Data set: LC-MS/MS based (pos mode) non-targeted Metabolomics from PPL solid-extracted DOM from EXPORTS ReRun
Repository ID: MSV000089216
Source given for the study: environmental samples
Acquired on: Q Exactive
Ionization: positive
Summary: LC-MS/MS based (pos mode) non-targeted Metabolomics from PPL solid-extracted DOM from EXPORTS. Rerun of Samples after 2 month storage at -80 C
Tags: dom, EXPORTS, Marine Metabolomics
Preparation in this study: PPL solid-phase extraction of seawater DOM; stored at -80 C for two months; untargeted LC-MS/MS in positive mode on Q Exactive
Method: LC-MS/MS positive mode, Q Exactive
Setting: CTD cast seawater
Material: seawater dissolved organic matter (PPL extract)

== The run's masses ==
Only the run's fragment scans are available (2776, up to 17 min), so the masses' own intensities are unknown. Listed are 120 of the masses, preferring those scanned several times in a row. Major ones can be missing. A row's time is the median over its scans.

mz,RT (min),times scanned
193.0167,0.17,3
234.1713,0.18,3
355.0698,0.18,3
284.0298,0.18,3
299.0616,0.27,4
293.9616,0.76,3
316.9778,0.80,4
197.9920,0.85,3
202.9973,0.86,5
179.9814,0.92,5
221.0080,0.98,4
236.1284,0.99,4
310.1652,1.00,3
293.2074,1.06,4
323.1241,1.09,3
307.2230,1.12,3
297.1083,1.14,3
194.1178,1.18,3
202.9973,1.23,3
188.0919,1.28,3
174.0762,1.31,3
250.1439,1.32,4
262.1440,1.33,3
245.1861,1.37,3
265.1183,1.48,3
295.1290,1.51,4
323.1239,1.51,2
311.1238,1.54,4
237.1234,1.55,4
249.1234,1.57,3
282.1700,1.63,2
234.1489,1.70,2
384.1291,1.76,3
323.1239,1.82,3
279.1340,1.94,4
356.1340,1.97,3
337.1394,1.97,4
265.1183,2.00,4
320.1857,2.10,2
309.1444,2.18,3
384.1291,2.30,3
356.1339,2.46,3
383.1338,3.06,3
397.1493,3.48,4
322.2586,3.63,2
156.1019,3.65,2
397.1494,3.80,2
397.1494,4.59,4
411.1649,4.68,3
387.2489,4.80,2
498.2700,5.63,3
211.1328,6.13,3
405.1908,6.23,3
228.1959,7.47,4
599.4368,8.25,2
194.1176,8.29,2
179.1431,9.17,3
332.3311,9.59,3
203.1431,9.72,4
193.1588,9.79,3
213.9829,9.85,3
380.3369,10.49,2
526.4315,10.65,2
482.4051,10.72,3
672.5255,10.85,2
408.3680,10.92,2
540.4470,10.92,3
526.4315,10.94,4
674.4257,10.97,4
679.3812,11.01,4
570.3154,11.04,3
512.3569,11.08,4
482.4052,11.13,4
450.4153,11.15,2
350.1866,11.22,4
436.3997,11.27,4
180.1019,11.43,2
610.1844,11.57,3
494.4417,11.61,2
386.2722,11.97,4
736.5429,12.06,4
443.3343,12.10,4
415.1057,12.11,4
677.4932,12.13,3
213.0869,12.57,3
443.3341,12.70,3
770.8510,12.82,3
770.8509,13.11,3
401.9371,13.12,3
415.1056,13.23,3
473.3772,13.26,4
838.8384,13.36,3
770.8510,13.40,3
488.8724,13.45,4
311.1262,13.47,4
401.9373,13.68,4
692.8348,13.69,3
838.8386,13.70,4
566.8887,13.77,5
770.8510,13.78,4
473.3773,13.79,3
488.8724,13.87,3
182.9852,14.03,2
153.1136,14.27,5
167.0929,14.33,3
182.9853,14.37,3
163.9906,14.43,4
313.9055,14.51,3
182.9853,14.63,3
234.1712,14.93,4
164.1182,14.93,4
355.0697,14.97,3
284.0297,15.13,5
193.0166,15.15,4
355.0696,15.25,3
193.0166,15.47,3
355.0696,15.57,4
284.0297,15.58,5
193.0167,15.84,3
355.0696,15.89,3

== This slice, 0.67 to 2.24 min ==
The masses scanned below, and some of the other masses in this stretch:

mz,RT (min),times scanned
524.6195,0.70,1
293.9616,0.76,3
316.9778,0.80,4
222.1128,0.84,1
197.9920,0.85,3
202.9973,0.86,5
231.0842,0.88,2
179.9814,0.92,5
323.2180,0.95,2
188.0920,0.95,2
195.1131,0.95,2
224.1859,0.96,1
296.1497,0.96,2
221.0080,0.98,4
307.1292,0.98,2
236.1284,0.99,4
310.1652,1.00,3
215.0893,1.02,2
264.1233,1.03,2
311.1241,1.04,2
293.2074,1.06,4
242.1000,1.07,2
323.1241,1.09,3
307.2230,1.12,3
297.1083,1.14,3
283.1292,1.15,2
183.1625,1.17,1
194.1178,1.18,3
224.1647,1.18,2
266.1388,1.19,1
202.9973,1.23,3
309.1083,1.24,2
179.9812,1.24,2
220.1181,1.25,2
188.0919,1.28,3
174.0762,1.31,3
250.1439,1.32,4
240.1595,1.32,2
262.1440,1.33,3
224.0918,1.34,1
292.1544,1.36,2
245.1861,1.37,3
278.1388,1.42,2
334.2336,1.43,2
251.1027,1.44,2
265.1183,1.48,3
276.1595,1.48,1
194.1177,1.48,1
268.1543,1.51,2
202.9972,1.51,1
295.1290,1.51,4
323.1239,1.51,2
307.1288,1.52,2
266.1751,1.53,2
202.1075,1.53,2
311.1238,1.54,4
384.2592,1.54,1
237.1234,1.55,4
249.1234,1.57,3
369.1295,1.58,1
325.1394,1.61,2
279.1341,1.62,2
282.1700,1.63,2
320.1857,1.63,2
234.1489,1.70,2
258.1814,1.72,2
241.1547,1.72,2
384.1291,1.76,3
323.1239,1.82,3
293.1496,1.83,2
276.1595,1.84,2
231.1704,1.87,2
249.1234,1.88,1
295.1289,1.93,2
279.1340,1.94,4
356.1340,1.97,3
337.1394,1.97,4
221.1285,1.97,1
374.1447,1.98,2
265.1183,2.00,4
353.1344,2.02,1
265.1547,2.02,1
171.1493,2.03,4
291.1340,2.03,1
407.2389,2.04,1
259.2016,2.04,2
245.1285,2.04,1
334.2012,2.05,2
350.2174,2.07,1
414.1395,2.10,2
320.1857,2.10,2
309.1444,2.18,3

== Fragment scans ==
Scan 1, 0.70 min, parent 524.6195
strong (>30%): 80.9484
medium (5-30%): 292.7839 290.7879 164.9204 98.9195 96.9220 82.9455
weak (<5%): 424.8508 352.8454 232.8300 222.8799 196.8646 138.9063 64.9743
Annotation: Reads as inorganic or metal-containing ion.

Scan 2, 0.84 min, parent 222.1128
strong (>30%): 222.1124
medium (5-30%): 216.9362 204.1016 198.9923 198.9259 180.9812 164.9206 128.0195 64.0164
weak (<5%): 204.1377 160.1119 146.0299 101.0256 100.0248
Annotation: No formula scored well. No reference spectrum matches.

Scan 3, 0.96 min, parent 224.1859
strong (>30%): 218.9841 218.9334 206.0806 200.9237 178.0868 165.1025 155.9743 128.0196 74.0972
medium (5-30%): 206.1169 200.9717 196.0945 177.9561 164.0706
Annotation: No formula scored well. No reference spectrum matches.

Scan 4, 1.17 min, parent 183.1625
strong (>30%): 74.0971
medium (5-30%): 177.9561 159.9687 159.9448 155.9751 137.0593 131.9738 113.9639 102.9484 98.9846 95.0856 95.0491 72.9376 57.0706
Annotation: Low-mass fragments fit 74.0971 C4H12N+. No formula scored well. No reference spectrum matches.

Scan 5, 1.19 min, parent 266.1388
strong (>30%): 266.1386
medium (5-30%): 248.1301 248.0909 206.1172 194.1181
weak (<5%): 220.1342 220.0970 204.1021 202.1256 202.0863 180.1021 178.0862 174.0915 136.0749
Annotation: The ion is C14H20NO4+.
Peak assignments:
174.0915 C11H12NO+
178.0862 C10H12NO2+
180.1021 C10H14NO2+
194.1181 C11H16NO2+
202.0863 C12H12NO2+
204.1021 C12H14NO2+
206.1172 C12H16NO2+
220.0970 C12H14NO3+
220.1342 C13H18NO2+
266.1386 precursor

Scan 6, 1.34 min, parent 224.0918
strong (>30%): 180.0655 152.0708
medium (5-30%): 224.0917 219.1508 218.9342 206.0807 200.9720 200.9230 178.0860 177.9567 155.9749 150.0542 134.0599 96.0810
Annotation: The ion is C11H14NO4+. A better scan would help confirm this.
Peak assignments:
96.0810 C6H10N+
134.0599 C8H8NO+
152.0708 C8H10NO2+
178.0860 C10H12NO2+
180.0655 C9H10NO3+
224.0917 precursor

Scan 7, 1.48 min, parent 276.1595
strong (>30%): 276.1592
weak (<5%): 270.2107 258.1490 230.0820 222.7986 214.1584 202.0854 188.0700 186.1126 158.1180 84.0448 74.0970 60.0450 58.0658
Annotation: The ion is C16H22NO3+.
Peak assignments:
58.0658 C3H8N+
60.0450 C2H6NO+
74.0970 C4H12N+
84.0448 C4H6NO+
158.1180 C8H16NO2+
186.1126 C9H16NO3+
258.1490 C16H20NO2+
276.1592 precursor
Candidates for C16H21NO3 [M+H]+, with the chance of each:
Annotine, CC12CC34C5CCCN3CC=CC4(O)C1CC5OC2=O 12%
COc1cccc2c(=O)c(CC(O)C(C)C)cn(C)c12 4%
1-butyl-6-oxo-2-phenylpiperidine-3-carboxylic acid, CCCCN1C(=O)CCC(C(=O)O)C1c1ccccc1 3%
something else 81%

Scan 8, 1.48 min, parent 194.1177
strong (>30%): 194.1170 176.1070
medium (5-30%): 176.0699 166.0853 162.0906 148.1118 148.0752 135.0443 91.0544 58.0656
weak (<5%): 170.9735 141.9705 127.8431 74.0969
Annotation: The ion is C11H16NO2+.
Peak assignments:
58.0656 C3H8N+
74.0969 C4H12N+
91.0544 C7H7+
135.0443 C8H7O2+
148.0752 C9H10NO+
148.1118 C10H14N+
176.1070 C11H14NO+
194.1170 precursor

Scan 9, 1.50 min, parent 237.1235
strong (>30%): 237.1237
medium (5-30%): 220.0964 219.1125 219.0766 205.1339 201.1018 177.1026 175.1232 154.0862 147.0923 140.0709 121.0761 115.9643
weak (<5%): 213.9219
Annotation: The ion is C12H17N2O3+.
Peak assignments:
121.0761 C7H9N2+
140.0709 C7H10NO2+
147.0923 C9H11N2+
154.0862 C8H12NO2+
175.1232 C11H15N2+
177.1026 C10H13N2O+
219.1125 C12H15N2O2+
237.1237 precursor

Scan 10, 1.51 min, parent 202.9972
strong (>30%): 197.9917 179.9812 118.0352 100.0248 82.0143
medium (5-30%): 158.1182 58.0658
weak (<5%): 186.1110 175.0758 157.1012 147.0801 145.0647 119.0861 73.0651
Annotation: Likely magnesium adduct ion: MgC4H7N2O4S+.

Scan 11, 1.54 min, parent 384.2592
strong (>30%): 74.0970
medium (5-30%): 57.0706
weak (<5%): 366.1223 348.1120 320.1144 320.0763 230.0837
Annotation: Low-mass fragments fit 74.0970 C4H12N+. Formula candidates: C17H38NO8+ 0.47. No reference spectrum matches.

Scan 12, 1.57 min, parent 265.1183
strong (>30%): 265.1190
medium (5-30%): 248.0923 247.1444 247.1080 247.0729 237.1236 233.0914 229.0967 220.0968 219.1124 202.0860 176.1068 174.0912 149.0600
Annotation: The ion is C13H17N2O4+.
Peak assignments:
149.0600 C9H9O2+
174.0912 C11H12NO+
176.1068 C11H14NO+
202.0860 C12H12NO2+
220.0968 C12H14NO3+
237.1236 C12H17N2O3+
247.1080 C13H15N2O3+
248.0923 C13H14NO4+
265.1190 precursor

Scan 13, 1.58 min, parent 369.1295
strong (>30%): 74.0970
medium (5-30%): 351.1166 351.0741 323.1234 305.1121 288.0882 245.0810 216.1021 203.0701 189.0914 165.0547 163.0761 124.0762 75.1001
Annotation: Best ion formula, uncertain: C16H21N2O8+. Another ion of the same compound would help confirm this.
Peak assignments:
74.0970 C4H12N+
124.0762 C7H10NO+
163.0761 C10H11O2+
165.0547 C9H9O3+
189.0914 C12H13O2+
203.0701 C12H11O3+
216.1021 C13H14NO2+
245.0810 C14H13O4+
288.0882 C15H14NO5+
305.1121 C12H19NO8+•

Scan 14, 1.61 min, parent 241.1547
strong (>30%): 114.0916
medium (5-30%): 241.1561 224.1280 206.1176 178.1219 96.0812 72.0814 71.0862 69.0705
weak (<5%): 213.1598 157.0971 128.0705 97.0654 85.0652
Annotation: The ion is C12H21N2O3+.
Peak assignments:
69.0705 C5H9+
71.0862 C5H11+
72.0814 C4H10N+
85.0652 C5H9O+
96.0812 C6H10N+
97.0654 C6H9O+
114.0916 C6H12NO+
206.1176 C12H16NO2+
224.1280 C12H18NO3+
241.1561 precursor

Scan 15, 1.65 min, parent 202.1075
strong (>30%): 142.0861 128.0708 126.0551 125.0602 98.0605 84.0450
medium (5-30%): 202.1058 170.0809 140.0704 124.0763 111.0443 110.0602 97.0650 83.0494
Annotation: The ion is C9H16NO4+.
Peak assignments:
83.0494 C5H7O+
84.0450 C4H6NO+
97.0650 C6H9O+
98.0605 C5H8NO+
110.0602 C6H8NO+
111.0443 C6H7O2+
124.0763 C7H10NO+
125.0602 C7H9O2+
126.0551 C6H8NO2+
128.0708 C6H10NO2+
140.0704 C7H10NO2+
142.0861 C7H12NO2+
170.0809 C8H12NO3+
202.1058 precursor

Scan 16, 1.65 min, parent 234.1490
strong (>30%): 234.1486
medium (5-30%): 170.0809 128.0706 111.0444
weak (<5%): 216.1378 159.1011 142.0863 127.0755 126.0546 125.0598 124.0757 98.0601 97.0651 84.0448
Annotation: The ion is C14H20NO2+.
Peak assignments:
84.0448 C4H6NO+
97.0651 C6H9O+
98.0601 C5H8NO+
111.0444 C6H7O2+
124.0757 C7H10NO+
125.0598 C7H9O2+
126.0546 C6H8NO2+
127.0755 C7H11O2+
128.0706 C6H10NO2+
142.0863 C7H12NO2+
234.1486 precursor

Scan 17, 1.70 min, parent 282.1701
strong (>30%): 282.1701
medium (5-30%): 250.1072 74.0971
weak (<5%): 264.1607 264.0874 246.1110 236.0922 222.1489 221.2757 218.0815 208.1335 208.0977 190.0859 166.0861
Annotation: Best ion formula, uncertain: C15H24NO4+.

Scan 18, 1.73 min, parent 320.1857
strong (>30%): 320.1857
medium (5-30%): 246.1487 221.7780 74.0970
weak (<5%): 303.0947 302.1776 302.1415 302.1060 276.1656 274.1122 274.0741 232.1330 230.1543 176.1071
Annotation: The ion is C18H26NO4+.
Peak assignments:
74.0970 C4H12N+
176.1071 C11H14NO+
230.1543 C15H20NO+
232.1330 C14H18NO2+
246.1487 C15H20NO2+
320.1857 precursor

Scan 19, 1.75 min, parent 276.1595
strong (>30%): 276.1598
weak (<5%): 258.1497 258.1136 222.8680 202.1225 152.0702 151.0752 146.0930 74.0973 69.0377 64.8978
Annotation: The ion is C16H22NO3+.
Peak assignments:
74.0973 C4H12N+
151.0752 C9H11O2+
152.0702 C8H10NO2+
202.1225 C13H16NO+
258.1497 C16H20NO2+
276.1598 precursor
Candidates for C16H21NO3 [M+H]+, with the chance of each:
4-(6-methoxy-2,4,5-trimethylindol-1-yl)butanoic acid, COc1cc2c(cc(C)n2CCCC(=O)O)c(C)c1C 14%
Annotine, CC12CC34C5CCCN3CC=CC4(O)C1CC5OC2=O 8%
something else 78%

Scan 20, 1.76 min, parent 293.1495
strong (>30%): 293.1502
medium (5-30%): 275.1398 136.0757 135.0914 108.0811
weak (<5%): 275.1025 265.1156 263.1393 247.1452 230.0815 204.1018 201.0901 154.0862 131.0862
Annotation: The ion is C15H21N2O4+.
Peak assignments:
108.0811 C7H10N+
131.0862 C10H11+
135.0914 C8H11N2+
136.0757 C8H10NO+
154.0862 C8H12NO2+
204.1018 C12H14NO2+
230.0815 C13H12NO3+
247.1452 C14H19N2O2+
263.1393 C14H19N2O3+
275.1398 C15H19N2O3+
293.1502 precursor

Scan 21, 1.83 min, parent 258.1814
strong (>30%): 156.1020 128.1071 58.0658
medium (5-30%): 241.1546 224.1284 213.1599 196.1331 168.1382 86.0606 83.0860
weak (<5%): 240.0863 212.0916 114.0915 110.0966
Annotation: The ion is C12H24N3O3+. Class: Carboxylic acids and derivatives.
Peak assignments:
58.0658 C3H8N+
83.0860 C6H11+
86.0606 C4H8NO+
128.1071 C7H14NO+
156.1020 C8H14NO2+
168.1382 C10H18NO+
196.1331 C11H18NO2+
213.1599 C11H21N2O2+
241.1546 C12H21N2O3+

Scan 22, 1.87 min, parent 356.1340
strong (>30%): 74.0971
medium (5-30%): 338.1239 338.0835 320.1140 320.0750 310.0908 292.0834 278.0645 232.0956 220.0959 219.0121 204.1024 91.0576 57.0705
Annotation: The ion is C16H22NO8+.
Peak assignments:
57.0705 C4H9+
74.0971 C4H12N+
204.1024 C12H14NO2+
292.0834 C14H14NO6+
320.1140 C16H18NO6+
338.1239 C16H20NO7+

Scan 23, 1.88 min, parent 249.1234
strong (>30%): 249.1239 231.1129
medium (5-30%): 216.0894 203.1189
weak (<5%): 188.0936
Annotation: The ion is C13H17N2O3+.
Peak assignments:
203.1189 C12H15N2O+
231.1129 C13H15N2O2+
249.1239 precursor

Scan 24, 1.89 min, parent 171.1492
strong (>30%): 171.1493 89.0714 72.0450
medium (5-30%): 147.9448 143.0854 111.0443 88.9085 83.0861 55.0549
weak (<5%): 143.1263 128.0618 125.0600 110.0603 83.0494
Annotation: C9H19N2O+; most likely C9H18N2O as [M+H]+. No structure assigned.
Peak assignments:
55.0549 C4H7+
72.0450 C3H6NO+
83.0494 C5H7O+
83.0861 C6H11+
89.0714 C3H9N2O+
171.1493 precursor
Candidates for C9H18N2O [M+H]+, with the chance of each:
3-Cyclohexyl-1,1-dimethylurea, CN(C)C(=O)NC1CCCCC1 35%
something else 65%

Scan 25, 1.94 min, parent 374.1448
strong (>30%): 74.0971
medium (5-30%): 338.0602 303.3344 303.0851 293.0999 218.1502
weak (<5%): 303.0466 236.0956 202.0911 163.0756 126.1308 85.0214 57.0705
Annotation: The ion is C16H24NO9+. Another ion of the same compound would help confirm this.
Peak assignments:
57.0705 C4H9+
74.0971 C4H12N+
163.0756 C10H11O2+

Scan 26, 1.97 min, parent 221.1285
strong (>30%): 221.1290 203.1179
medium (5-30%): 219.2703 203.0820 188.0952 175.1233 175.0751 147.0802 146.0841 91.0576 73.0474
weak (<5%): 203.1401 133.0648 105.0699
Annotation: C12H17N2O2+; most likely C12H16N2O2 as [M+H]+. No structure assigned.
Peak assignments:
147.0802 C10H11O+
175.0751 C11H11O2+
175.1233 C11H15N2+
203.1179 C12H15N2O+
221.1290 precursor

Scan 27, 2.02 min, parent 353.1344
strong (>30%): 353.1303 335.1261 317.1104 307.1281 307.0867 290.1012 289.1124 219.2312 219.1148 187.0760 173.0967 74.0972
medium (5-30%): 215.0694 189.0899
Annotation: Best ion formula, uncertain: C16H21N2O7+.

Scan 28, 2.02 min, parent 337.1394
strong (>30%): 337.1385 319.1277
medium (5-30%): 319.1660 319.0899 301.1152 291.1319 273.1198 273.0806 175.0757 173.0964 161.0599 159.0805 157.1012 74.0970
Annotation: Best ion formula, uncertain: C16H21N2O6+.
Peak assignments:
74.0970 C4H12N+
157.1012 C12H13+
159.0805 C11H11O+
161.0599 C10H9O2+
173.0964 C12H13O+
175.0757 C11H11O2+
337.1385 precursor

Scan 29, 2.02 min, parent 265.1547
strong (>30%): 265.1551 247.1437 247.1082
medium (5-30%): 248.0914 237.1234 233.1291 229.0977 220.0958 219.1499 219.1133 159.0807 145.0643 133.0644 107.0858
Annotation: The ion is C14H21N2O3+.

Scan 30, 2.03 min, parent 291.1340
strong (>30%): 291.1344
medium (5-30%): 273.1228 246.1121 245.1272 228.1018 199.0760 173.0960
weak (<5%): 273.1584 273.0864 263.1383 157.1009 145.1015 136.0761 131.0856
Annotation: The ion is C15H19N2O4+.
Peak assignments:
131.0856 C10H11+
136.0761 C8H10NO+
145.1015 C11H13+
157.1009 C12H13+
173.0960 C12H13O+
199.0760 C13H11O2+
228.1018 C14H14NO2+
291.1344 precursor

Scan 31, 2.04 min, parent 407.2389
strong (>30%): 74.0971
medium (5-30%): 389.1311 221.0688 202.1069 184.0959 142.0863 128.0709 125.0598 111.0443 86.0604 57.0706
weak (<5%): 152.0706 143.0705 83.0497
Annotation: Best ion formula, uncertain: C18H35N2O8+. Another ion of the same compound would help confirm this.
Peak assignments:
57.0706 C4H9+
74.0971 C4H12N+
83.0497 C5H7O+
86.0604 C4H8NO+
111.0443 C6H7O2+
125.0598 C7H9O2+
128.0709 C6H10NO2+
142.0863 C7H12NO2+
143.0705 C7H11O3+

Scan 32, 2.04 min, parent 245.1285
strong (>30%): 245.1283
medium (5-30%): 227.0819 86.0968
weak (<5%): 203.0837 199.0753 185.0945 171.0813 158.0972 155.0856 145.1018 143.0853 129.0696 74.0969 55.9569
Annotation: C14H17N2O2+; most likely C14H16N2O2 as [M+H]+. No structure assigned.
Peak assignments:
74.0969 C4H12N+
86.0968 C5H12N+
129.0696 C10H9+
143.0853 C11H11+
145.1018 C11H13+
155.0856 C12H11+
158.0972 C11H12N+
171.0813 C12H11O+
199.0753 C13H11O2+
245.1283 precursor

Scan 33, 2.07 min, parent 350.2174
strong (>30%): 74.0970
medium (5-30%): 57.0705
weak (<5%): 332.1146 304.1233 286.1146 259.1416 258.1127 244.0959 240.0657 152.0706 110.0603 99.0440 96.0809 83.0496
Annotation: Low-mass fragments fit 74.0970 C4H12N+. Formula candidates: C16H32NO7+ 0.75. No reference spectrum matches.

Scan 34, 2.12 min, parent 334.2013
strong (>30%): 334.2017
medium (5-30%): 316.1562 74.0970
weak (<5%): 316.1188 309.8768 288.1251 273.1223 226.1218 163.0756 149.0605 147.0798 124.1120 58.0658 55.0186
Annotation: C19H28NO4+; most likely C19H27NO4 as [M+H]+. No structure assigned.
Peak assignments:
55.0186 C3H3O+
58.0658 C3H8N+
74.0970 C4H12N+
124.1120 C8H14N+
149.0605 C9H9O2+
163.0756 C10H11O2+
334.2017 precursor

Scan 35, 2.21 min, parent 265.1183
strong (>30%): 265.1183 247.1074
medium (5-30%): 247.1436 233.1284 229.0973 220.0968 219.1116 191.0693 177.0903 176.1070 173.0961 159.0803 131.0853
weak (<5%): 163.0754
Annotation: The ion is C13H17N2O4+.

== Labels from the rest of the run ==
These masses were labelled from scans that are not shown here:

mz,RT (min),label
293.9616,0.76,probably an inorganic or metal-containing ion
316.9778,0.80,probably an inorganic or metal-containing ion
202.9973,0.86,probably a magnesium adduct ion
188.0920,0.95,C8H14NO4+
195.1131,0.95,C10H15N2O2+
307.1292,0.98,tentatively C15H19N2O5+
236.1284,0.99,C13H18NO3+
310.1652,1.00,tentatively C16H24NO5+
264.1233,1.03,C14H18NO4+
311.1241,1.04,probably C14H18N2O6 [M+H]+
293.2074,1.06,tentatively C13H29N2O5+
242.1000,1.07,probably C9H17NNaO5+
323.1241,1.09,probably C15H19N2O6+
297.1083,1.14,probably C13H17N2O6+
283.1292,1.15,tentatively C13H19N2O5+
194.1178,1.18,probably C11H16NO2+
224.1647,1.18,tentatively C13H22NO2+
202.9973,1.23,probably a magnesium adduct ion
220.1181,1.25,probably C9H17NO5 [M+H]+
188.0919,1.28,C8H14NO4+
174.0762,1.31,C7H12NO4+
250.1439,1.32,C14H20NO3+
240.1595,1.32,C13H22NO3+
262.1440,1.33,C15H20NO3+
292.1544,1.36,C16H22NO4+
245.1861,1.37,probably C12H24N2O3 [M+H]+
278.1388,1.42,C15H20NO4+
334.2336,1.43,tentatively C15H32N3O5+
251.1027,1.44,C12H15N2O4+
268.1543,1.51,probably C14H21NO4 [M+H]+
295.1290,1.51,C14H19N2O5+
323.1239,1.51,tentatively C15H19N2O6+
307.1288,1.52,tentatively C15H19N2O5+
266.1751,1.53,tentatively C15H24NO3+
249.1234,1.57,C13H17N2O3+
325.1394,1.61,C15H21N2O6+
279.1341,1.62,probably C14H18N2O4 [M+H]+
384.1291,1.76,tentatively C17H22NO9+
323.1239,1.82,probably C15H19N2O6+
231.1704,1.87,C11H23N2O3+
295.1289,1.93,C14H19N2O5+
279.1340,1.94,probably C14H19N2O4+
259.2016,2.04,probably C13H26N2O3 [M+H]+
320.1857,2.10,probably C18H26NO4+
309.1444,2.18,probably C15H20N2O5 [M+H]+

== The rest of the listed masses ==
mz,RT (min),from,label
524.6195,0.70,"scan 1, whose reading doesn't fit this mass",unlabelled
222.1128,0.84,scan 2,unlabelled
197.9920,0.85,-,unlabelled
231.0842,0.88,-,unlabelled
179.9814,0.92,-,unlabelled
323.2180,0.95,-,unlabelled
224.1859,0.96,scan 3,unlabelled
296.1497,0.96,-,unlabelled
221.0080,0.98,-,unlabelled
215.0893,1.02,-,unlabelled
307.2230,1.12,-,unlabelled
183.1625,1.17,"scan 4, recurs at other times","unlabelled (perhaps background, or a peak's tail)"
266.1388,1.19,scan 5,C14H20NO4+
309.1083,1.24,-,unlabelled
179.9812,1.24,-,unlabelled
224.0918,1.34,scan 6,probably C11H14NO4+
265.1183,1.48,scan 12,C13H17N2O4+
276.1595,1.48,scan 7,C16H22NO3+
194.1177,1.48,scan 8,C11H16NO2+
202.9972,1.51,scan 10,probably a magnesium adduct ion
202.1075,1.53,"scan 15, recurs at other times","C9H16NO4+ (perhaps background, or a peak's tail)"
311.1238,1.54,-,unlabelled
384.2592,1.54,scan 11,unlabelled
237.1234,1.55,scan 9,C12H17N2O3+
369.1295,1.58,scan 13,tentatively C16H21N2O8+
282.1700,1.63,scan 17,tentatively C15H24NO4+
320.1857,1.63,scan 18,C18H26NO4+
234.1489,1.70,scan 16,C14H20NO2+
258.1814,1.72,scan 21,C12H24N3O3+
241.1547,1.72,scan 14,C12H21N2O3+
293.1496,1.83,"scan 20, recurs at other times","C15H21N2O4+ (perhaps background, or a peak's tail)"
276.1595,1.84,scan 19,C16H22NO3+
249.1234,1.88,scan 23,C13H17N2O3+
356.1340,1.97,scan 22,C16H22NO8+
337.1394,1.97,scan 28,tentatively C16H21N2O6+
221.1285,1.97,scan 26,probably C12H16N2O2 [M+H]+
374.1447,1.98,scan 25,probably C16H24NO9+
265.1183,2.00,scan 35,probably C13H17N2O4+
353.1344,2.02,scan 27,tentatively C16H21N2O7+
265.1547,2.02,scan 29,probably C14H21N2O3+
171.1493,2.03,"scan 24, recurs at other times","probably C9H18N2O [M+H]+ (perhaps background, or a peak's tail)"
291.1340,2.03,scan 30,C15H19N2O4+
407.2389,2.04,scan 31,tentatively C18H35N2O8+
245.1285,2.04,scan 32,probably C14H16N2O2 [M+H]+
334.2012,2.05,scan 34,probably C19H27NO4 [M+H]+
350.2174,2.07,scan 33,unlabelled
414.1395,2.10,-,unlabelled